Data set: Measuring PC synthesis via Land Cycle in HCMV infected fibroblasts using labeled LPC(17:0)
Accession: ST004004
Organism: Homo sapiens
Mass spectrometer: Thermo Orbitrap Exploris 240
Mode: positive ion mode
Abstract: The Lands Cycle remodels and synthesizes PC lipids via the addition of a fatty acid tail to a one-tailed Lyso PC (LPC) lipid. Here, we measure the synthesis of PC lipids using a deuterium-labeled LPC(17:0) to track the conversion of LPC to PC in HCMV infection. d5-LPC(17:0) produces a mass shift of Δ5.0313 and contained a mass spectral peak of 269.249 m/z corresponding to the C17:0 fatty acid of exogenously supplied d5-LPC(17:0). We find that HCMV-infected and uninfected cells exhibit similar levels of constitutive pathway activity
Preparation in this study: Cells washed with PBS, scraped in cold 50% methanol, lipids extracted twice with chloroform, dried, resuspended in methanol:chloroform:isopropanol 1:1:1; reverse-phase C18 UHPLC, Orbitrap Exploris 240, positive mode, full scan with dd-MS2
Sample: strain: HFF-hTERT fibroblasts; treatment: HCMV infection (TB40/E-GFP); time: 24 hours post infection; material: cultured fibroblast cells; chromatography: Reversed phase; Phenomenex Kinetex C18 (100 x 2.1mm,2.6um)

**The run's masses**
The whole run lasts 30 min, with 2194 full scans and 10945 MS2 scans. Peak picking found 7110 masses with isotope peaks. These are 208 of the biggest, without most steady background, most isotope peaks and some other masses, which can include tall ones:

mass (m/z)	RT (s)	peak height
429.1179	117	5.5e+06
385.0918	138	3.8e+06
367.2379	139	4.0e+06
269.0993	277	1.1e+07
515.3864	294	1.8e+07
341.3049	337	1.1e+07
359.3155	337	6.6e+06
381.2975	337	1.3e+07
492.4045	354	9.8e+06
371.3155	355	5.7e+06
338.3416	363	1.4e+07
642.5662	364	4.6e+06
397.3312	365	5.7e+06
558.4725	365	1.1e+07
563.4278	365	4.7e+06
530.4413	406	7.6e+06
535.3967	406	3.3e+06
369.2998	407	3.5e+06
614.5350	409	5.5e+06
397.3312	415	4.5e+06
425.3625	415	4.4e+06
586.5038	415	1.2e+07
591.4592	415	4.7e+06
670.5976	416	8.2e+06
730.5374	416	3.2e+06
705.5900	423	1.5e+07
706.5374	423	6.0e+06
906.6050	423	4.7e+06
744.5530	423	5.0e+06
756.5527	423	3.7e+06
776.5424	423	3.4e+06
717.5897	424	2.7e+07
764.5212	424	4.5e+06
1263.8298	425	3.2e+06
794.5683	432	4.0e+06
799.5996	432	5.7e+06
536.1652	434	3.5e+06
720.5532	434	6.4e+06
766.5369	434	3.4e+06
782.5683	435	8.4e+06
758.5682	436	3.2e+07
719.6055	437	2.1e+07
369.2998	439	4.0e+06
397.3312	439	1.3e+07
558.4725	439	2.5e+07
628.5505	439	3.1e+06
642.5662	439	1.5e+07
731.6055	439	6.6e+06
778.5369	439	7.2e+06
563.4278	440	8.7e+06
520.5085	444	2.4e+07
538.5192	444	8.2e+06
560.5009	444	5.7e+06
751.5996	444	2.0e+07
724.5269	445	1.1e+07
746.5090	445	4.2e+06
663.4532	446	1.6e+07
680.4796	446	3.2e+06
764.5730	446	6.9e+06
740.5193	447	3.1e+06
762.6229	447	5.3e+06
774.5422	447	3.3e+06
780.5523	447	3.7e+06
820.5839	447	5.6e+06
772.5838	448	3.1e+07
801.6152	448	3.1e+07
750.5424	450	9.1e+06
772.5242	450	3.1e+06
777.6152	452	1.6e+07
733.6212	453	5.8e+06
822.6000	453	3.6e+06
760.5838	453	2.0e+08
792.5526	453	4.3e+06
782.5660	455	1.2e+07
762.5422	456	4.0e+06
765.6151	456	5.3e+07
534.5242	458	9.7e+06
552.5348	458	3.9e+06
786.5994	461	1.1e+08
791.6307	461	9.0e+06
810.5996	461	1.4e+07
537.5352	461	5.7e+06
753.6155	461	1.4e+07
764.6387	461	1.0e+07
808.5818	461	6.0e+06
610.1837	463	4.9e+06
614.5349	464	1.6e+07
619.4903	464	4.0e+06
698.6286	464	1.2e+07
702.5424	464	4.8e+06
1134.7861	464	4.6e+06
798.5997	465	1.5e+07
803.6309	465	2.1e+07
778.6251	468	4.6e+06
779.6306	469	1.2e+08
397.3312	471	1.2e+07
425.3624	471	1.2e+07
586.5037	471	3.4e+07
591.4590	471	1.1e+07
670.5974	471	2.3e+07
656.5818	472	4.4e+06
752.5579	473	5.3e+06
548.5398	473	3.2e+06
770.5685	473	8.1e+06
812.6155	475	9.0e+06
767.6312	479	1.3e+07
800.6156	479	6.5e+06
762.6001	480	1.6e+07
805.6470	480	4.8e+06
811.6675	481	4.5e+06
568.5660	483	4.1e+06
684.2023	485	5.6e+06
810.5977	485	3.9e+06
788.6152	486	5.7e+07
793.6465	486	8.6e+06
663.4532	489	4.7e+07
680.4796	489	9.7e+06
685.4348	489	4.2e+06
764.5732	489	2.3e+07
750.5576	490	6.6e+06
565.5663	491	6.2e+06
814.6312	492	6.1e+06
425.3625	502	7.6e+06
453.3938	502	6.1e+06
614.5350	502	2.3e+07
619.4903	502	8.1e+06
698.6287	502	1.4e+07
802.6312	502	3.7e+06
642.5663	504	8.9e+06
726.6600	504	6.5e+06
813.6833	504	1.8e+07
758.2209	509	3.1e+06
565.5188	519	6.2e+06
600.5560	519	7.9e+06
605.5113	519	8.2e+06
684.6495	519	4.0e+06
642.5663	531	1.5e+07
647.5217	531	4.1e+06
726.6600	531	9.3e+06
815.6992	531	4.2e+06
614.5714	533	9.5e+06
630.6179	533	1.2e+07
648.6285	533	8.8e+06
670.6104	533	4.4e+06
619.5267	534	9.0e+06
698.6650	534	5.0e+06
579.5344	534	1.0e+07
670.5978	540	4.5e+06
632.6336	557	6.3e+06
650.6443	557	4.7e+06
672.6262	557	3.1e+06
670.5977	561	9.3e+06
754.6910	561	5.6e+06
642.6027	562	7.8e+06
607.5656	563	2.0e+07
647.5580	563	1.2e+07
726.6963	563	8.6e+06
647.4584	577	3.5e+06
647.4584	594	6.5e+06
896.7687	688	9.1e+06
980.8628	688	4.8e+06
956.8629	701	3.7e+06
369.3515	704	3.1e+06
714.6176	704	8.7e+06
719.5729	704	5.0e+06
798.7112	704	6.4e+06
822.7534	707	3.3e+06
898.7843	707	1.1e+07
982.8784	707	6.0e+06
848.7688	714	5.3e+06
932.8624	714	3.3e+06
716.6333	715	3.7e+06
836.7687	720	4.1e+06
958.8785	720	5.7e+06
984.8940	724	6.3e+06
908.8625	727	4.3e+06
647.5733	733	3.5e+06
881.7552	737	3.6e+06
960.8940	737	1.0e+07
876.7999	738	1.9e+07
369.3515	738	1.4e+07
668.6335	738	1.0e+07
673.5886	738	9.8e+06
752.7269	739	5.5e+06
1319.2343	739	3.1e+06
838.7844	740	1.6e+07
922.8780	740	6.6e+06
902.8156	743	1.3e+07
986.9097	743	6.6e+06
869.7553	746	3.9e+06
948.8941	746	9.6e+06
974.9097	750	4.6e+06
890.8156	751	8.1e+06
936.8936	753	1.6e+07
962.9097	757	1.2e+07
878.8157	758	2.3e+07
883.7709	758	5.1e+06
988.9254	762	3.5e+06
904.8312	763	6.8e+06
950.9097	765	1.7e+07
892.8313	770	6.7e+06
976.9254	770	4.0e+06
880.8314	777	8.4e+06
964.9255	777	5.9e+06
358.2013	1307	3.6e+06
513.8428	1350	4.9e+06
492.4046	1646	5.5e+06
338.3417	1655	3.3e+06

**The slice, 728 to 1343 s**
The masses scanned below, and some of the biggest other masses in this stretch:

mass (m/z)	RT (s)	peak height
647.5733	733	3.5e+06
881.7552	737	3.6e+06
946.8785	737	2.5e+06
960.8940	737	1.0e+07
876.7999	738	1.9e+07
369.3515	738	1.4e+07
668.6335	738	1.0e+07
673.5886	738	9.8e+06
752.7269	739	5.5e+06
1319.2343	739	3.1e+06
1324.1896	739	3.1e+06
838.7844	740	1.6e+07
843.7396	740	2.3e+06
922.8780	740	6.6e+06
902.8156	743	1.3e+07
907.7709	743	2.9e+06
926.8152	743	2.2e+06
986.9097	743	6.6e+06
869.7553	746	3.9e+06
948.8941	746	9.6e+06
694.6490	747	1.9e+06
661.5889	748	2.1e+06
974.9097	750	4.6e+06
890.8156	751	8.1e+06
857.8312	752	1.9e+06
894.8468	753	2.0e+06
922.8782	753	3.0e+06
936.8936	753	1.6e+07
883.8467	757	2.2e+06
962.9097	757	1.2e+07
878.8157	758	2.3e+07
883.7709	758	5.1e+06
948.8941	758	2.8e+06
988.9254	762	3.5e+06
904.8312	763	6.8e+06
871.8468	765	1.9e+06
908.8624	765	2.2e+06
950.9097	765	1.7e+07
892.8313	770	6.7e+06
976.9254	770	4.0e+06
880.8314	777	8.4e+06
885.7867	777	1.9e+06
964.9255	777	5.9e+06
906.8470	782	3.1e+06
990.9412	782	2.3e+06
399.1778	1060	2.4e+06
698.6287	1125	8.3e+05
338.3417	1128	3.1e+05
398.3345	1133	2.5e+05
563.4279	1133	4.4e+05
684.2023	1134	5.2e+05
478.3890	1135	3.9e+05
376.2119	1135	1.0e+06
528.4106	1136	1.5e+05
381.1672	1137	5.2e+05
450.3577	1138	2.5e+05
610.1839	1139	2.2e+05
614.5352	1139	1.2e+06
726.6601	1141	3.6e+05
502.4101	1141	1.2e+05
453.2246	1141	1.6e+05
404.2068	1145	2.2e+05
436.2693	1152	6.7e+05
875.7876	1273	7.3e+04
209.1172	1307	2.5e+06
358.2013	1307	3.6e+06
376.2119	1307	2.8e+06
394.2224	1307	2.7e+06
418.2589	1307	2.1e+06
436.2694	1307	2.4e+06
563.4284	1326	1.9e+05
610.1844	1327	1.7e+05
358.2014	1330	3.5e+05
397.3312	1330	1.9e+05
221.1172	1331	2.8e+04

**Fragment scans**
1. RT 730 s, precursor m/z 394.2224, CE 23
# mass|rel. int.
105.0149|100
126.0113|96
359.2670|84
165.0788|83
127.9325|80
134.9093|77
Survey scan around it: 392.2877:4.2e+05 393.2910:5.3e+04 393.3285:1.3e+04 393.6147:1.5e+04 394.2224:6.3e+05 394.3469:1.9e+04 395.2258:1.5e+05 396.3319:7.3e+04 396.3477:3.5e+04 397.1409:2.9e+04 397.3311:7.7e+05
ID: Tentative composition C21H32NO6+. A better scan would help confirm this.

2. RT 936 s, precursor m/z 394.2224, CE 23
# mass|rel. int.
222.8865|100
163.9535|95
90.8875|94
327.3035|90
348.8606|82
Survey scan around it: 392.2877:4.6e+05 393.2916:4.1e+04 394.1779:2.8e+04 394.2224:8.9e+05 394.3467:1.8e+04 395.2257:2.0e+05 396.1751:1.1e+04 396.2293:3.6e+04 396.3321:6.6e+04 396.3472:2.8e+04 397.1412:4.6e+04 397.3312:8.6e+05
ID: Tentative composition C21H32NO6+. A better scan would help confirm this.

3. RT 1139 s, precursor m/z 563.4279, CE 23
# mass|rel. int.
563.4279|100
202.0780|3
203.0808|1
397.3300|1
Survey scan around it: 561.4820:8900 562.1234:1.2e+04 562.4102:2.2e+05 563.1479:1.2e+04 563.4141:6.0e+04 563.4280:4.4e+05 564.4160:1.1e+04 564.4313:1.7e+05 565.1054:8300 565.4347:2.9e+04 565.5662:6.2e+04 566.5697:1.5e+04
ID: The ion is C32H60NaO6+. This ion alone may not settle the call.

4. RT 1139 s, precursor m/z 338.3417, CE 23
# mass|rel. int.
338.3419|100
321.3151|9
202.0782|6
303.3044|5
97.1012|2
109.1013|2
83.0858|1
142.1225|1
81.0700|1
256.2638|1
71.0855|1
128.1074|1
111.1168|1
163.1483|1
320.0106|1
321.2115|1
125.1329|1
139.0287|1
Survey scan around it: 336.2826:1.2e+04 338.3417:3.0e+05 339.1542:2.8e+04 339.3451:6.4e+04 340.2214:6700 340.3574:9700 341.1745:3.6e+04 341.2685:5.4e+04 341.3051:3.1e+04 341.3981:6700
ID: Tentatively the lipid FA 22:1 amide (C22H43NO, [M+H]+). Estimated probability 0.52.
Annotated peaks:
338.3419: precursor
321.3151: C22H41O+
303.3044: C22H39+
256.2638: C16H34NO+
163.1483: C12H19+
142.1225: C8H16NO+
128.1074: C7H14NO+
125.1329: C9H17+
111.1168: C8H15+
109.1013: C8H13+
97.1012: C7H13+
83.0858: C6H11+
81.0700: C6H9+
71.0855: C5H11+

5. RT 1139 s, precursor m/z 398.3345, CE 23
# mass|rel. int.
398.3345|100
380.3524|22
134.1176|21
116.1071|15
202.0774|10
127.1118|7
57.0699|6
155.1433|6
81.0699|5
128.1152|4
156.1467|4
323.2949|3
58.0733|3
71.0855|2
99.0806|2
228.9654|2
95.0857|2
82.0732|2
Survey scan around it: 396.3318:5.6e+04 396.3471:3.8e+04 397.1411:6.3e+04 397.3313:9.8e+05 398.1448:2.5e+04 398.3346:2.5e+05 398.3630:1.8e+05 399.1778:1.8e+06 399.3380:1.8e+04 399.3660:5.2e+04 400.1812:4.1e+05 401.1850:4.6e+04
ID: The ion is C24H45O4+. What was isolated is the M+1 isotope of that ion.

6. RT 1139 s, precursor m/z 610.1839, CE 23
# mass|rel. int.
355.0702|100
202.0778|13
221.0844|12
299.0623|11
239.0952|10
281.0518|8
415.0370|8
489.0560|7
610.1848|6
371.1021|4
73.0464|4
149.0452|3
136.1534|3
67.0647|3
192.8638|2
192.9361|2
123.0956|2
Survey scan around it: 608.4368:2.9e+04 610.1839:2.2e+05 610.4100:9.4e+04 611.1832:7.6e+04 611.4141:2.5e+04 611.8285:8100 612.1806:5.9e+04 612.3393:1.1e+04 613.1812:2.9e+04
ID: Reads as siloxane background ion. Estimated probability 0.95.

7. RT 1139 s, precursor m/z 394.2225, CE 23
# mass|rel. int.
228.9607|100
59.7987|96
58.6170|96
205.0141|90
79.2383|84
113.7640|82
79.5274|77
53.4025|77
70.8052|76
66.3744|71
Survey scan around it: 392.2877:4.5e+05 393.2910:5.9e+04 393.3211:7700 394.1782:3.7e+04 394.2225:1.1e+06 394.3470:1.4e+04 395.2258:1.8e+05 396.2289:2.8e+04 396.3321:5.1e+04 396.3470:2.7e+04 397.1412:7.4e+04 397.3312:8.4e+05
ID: Tentative composition C21H32NO6+. A better scan would help confirm this. Some main peaks are unassigned, so the spectrum may be mixed.

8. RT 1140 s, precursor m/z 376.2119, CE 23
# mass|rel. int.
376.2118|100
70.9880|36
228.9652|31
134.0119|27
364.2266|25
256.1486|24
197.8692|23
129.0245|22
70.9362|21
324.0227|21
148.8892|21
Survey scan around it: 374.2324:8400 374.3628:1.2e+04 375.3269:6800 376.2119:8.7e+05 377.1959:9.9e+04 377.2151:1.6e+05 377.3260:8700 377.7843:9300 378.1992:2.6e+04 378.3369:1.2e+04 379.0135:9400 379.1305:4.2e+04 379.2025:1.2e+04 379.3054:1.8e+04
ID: Tentative composition C21H30NO5+. A better scan would help confirm this. Some main peaks are unassigned, so the spectrum may be mixed.

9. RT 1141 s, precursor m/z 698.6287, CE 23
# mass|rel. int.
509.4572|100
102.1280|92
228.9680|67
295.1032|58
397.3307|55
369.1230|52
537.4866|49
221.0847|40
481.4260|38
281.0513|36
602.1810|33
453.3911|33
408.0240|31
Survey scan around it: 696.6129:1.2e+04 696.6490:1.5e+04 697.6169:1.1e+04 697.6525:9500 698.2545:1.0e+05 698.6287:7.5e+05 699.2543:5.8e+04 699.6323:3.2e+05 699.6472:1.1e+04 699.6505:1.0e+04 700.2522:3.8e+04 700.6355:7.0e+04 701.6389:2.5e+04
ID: Tentative composition C42H84NO6+. A better scan would help confirm this.

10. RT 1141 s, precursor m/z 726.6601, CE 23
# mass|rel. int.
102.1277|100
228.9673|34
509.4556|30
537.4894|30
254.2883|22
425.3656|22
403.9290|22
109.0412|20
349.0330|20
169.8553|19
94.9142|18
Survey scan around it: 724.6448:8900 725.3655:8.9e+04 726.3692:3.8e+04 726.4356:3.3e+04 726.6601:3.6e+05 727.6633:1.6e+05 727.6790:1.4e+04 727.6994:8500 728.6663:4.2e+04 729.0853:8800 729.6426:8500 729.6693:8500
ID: The ion is C44H88NO6+.

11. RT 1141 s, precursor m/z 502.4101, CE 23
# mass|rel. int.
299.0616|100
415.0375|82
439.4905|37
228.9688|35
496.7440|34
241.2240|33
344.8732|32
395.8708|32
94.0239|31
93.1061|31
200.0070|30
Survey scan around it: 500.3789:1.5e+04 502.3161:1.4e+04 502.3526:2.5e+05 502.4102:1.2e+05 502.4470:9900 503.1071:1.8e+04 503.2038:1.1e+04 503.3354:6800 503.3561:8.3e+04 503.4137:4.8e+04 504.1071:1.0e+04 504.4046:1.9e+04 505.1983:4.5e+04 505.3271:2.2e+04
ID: Reads as siloxane background ion. A better scan would help confirm this. Estimated probability 0.93. The spectrum may be mixed.

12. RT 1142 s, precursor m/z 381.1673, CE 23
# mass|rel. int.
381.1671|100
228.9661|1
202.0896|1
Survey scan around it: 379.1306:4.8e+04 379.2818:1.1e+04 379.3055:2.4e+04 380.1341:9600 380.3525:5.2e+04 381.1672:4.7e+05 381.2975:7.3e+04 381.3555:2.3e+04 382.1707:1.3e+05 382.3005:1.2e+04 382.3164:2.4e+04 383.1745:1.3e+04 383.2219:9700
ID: Tentative composition C21H26NaO5+. This ion alone may not settle the call.

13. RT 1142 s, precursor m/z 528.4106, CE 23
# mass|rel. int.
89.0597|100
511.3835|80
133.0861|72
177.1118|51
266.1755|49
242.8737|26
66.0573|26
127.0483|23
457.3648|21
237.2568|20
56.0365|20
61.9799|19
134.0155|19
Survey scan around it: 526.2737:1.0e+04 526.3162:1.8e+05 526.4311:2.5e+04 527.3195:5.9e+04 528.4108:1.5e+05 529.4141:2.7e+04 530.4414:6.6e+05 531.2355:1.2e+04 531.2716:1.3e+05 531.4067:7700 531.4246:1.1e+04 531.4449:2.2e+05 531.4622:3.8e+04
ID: Tentative composition C26H58NO9+. Estimated probability 0.68.
Annotated peaks:
511.3835: C26H55O9+
266.1755: C15H24NO3+
237.2568: C17H33+
177.1118: C8H17O4+
133.0861: C6H13O3+
89.0597: C4H9O2+

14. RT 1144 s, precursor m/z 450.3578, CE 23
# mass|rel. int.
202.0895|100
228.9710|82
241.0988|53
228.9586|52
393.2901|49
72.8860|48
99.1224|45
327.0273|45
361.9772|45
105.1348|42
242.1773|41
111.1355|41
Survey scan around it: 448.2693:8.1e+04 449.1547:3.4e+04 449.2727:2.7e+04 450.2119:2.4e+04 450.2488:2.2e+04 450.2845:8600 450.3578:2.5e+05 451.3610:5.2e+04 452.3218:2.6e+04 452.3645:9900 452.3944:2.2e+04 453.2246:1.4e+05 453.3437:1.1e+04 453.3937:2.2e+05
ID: Tentative composition C27H48NO4+. A better scan would help confirm this. Some main peaks are unassigned, so the spectrum may be mixed.

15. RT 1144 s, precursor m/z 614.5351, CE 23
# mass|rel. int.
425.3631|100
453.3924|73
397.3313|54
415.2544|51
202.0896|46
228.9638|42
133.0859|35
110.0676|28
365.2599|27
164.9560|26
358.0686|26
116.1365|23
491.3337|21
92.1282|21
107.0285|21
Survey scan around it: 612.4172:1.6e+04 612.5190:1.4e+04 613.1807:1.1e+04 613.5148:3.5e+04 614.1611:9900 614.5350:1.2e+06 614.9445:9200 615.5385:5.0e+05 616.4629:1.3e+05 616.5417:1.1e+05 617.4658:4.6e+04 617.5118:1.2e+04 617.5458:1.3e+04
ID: The ion is C36H72NO6+. A better scan would help confirm this. Some main peaks are unassigned, so the spectrum may be mixed.

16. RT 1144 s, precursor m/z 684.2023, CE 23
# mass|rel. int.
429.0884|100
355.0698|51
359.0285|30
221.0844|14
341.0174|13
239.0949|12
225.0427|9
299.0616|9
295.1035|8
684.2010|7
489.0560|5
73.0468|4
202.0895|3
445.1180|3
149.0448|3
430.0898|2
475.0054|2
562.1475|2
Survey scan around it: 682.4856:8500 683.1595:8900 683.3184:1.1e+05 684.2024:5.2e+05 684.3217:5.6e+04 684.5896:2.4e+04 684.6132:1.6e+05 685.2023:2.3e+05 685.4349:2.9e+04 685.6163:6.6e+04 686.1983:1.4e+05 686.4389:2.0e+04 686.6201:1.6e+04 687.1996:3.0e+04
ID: Reads as siloxane background ion. Estimated probability 0.95.

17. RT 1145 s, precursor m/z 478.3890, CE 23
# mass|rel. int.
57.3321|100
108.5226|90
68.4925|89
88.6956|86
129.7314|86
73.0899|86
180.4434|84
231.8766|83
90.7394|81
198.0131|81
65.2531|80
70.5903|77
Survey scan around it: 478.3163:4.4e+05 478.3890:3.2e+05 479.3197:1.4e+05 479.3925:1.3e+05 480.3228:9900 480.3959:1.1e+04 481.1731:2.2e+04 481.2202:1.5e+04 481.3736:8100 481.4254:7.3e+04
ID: Tentative composition C29H52NO4+. Some main peaks are unassigned, so the spectrum may be mixed. The spectrum may be mixed.

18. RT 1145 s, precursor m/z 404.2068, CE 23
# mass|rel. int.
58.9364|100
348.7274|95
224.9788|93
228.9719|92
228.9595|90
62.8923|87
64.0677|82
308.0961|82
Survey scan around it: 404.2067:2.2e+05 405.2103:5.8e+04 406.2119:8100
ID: Tentative composition C22H30NO6+. A better scan would help confirm this. Some main peaks are unassigned, so the spectrum may be mixed.

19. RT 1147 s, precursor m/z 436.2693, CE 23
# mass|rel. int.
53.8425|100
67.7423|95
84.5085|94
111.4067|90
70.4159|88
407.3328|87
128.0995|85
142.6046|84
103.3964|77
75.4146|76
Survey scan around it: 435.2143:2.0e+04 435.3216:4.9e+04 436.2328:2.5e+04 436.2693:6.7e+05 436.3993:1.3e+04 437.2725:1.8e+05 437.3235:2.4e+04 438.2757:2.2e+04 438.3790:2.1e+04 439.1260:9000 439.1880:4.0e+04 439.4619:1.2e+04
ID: Tentative composition C24H38NO6+. A better scan would help confirm this. Some main peaks are unassigned, so the spectrum may be mixed.

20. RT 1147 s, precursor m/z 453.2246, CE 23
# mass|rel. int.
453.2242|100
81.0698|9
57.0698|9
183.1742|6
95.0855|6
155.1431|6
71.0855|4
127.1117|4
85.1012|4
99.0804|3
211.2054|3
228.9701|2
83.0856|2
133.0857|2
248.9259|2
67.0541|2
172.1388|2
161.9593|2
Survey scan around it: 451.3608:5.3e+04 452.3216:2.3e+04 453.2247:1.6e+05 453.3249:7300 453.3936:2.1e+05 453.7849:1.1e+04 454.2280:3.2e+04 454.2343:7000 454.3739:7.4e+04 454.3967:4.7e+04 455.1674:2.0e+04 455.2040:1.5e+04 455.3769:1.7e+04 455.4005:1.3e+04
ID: Formula candidates: C25H34NaO6+ 0.33. The spectrum may be mixed.

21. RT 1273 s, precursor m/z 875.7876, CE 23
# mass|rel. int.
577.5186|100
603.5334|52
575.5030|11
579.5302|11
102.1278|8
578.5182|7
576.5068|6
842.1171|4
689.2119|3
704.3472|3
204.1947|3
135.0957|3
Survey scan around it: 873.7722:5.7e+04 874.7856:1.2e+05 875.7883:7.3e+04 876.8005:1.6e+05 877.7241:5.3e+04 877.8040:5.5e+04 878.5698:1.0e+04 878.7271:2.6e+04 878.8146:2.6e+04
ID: Tentative composition C55H104NO6+.

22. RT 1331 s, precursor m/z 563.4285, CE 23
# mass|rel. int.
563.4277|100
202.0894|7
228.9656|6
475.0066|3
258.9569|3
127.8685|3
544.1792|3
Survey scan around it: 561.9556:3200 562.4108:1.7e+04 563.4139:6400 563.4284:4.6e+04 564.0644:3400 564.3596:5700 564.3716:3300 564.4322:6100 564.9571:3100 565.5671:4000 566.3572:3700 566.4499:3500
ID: Tentative composition C32H60NaO6+. This ion alone may not settle the call.

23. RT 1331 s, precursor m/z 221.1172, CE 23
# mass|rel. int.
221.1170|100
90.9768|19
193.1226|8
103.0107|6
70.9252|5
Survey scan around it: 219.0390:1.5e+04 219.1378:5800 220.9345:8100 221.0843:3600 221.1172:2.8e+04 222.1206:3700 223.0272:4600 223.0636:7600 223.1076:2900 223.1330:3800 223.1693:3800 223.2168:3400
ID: Tentative composition C13H17O3+. May be an in-source fragment.

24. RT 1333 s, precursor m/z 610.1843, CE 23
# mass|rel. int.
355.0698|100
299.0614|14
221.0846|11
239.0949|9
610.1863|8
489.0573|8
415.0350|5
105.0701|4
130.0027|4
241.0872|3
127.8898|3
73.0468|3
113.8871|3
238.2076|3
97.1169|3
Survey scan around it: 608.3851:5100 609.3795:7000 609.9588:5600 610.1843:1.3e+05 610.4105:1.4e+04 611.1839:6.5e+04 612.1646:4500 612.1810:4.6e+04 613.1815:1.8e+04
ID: Reads as siloxane background ion. Estimated probability 0.95.

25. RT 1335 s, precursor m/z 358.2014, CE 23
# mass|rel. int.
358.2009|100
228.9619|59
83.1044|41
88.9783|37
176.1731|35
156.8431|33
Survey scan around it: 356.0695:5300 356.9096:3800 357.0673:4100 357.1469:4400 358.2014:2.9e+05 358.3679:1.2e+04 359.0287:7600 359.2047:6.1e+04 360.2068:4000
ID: The ion is C21H28NO4+. A better scan would help confirm this.

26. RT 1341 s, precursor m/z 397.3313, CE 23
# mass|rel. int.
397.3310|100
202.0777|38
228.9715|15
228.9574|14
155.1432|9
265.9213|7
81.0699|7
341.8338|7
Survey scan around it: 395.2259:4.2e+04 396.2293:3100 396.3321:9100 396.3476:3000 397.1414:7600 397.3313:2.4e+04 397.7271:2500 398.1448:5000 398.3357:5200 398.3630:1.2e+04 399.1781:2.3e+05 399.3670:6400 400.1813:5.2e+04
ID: The ion is C24H45O4+. A better scan would help confirm this.

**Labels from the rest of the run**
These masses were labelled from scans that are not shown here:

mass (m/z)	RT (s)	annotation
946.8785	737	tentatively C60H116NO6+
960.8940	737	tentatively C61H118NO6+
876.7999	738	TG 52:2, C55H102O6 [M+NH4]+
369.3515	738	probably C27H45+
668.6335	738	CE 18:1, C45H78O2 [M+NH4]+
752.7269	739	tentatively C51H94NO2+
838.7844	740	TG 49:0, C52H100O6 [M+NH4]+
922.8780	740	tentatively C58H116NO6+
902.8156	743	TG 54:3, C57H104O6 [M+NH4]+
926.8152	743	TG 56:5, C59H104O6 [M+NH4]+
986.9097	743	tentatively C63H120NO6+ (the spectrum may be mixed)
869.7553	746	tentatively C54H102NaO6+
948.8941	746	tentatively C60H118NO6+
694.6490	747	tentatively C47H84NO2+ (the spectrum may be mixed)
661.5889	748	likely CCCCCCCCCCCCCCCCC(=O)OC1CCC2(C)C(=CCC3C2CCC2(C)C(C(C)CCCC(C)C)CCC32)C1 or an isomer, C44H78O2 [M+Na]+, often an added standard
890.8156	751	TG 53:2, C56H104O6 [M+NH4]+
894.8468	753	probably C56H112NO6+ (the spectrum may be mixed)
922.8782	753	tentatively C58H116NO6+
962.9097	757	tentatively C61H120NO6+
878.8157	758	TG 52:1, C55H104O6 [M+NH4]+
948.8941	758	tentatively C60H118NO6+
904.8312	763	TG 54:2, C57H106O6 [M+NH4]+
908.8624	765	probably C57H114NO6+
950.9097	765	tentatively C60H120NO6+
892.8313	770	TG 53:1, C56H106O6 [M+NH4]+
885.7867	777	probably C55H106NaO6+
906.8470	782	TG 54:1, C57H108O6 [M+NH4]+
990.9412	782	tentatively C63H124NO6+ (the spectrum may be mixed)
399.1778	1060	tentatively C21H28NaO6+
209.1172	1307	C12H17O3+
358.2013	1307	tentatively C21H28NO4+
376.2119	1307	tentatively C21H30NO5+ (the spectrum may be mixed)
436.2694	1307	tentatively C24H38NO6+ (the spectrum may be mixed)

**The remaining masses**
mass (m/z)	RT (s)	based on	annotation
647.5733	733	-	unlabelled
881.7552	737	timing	probably [M+Na]+ of the molecule that gives 876.7999 (TG 52:2)
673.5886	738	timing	probably [M+Na]+ of the molecule that gives 668.6335 (CE 18:1)
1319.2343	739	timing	probably [2M+NH4]+ of the molecule that gives 668.6335 (CE 18:1)
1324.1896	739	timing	probably [2M+Na]+ of the molecule that gives 668.6335 (CE 18:1)
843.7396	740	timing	probably [M+Na]+ of the molecule that gives 838.7844 (TG 49:0)
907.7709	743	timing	probably [M+Na]+ of the molecule that gives 902.8156 (TG 54:3)
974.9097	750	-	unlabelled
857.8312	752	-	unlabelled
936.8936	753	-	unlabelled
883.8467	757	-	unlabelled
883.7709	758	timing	probably [M+Na]+ of the molecule that gives 878.8157 (TG 52:1)
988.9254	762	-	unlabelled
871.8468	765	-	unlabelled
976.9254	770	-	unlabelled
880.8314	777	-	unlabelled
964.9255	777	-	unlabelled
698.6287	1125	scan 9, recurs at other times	tentatively C42H84NO6+ (perhaps background, or a peak's tail)
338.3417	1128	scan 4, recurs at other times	tentatively FA 22:1 amide, C22H43NO [M+H]+, usually a lab contaminant (perhaps background, or a peak's tail)
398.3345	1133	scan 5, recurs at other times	perhaps an isotope peak of C24H45O4+ (perhaps background, or a peak's tail)
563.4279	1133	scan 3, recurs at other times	probably C32H60NaO6+ (perhaps background, or a peak's tail)
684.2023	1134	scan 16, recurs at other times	probably a siloxane background ion (perhaps background, or a peak's tail)
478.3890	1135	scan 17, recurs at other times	tentatively C29H52NO4+ (the spectrum may be mixed) (perhaps background, or a peak's tail)
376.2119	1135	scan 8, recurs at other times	tentatively C21H30NO5+ (the spectrum may be mixed) (perhaps background, or a peak's tail)
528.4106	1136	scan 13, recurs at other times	tentatively C26H58NO9+ (perhaps background, or a peak's tail)
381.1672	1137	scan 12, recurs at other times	tentatively C21H26NaO5+ (perhaps background, or a peak's tail)
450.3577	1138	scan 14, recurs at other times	tentatively C27H48NO4+ (the spectrum may be mixed) (perhaps background, or a peak's tail)
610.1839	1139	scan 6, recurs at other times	probably a siloxane background ion (perhaps background, or a peak's tail)
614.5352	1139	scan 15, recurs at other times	probably C36H72NO6+ (the spectrum may be mixed) (perhaps background, or a peak's tail)
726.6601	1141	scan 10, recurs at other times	probably C44H88NO6+ (perhaps background, or a peak's tail)
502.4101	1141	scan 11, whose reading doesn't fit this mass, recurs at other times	unlabelled (perhaps background, or a peak's tail)
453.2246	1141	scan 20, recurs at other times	unlabelled (perhaps background, or a peak's tail)
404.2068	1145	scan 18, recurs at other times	tentatively C22H30NO6+ (the spectrum may be mixed) (perhaps background, or a peak's tail)
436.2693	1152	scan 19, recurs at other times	tentatively C24H38NO6+ (the spectrum may be mixed) (perhaps background, or a peak's tail)
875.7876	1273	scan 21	perhaps an isotope peak of C55H104NO6+
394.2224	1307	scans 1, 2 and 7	tentatively C21H32NO6+
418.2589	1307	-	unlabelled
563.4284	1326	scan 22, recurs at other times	tentatively C32H60NaO6+ (perhaps background, or a peak's tail)
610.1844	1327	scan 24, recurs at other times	probably a siloxane background ion (perhaps background, or a peak's tail)
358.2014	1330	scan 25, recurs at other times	probably C21H28NO4+ (perhaps background, or a peak's tail)
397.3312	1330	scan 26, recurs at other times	probably C24H45O4+ (perhaps background, or a peak's tail)
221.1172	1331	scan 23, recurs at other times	tentatively C13H17O3+ (perhaps background, or a peak's tail)

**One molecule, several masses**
- At 738 s, 2 masses probably come from one molecule, TG 52:2 (C55H102O6): 876.7999 [M+NH4]+ and 881.7552 [M+Na]+.
- At 738 s, 4 masses probably come from one molecule, CE 18:1 (C45H78O2): 668.6335 [M+NH4]+, 673.5886 [M+Na]+, 1324.1896 [2M+Na]+ and 1319.2343 [2M+NH4]+.
- At 740 s, 2 masses probably come from one molecule, TG 49:0 (C52H100O6): 838.7844 [M+NH4]+ and 843.7396 [M+Na]+.
- At 743 s, 2 masses probably come from one molecule, TG 54:3 (C57H104O6): 902.8156 [M+NH4]+ and 907.7709 [M+Na]+.
- At 758 s, 2 masses probably come from one molecule, TG 52:1 (C55H104O6): 878.8157 [M+NH4]+ and 883.7709 [M+Na]+.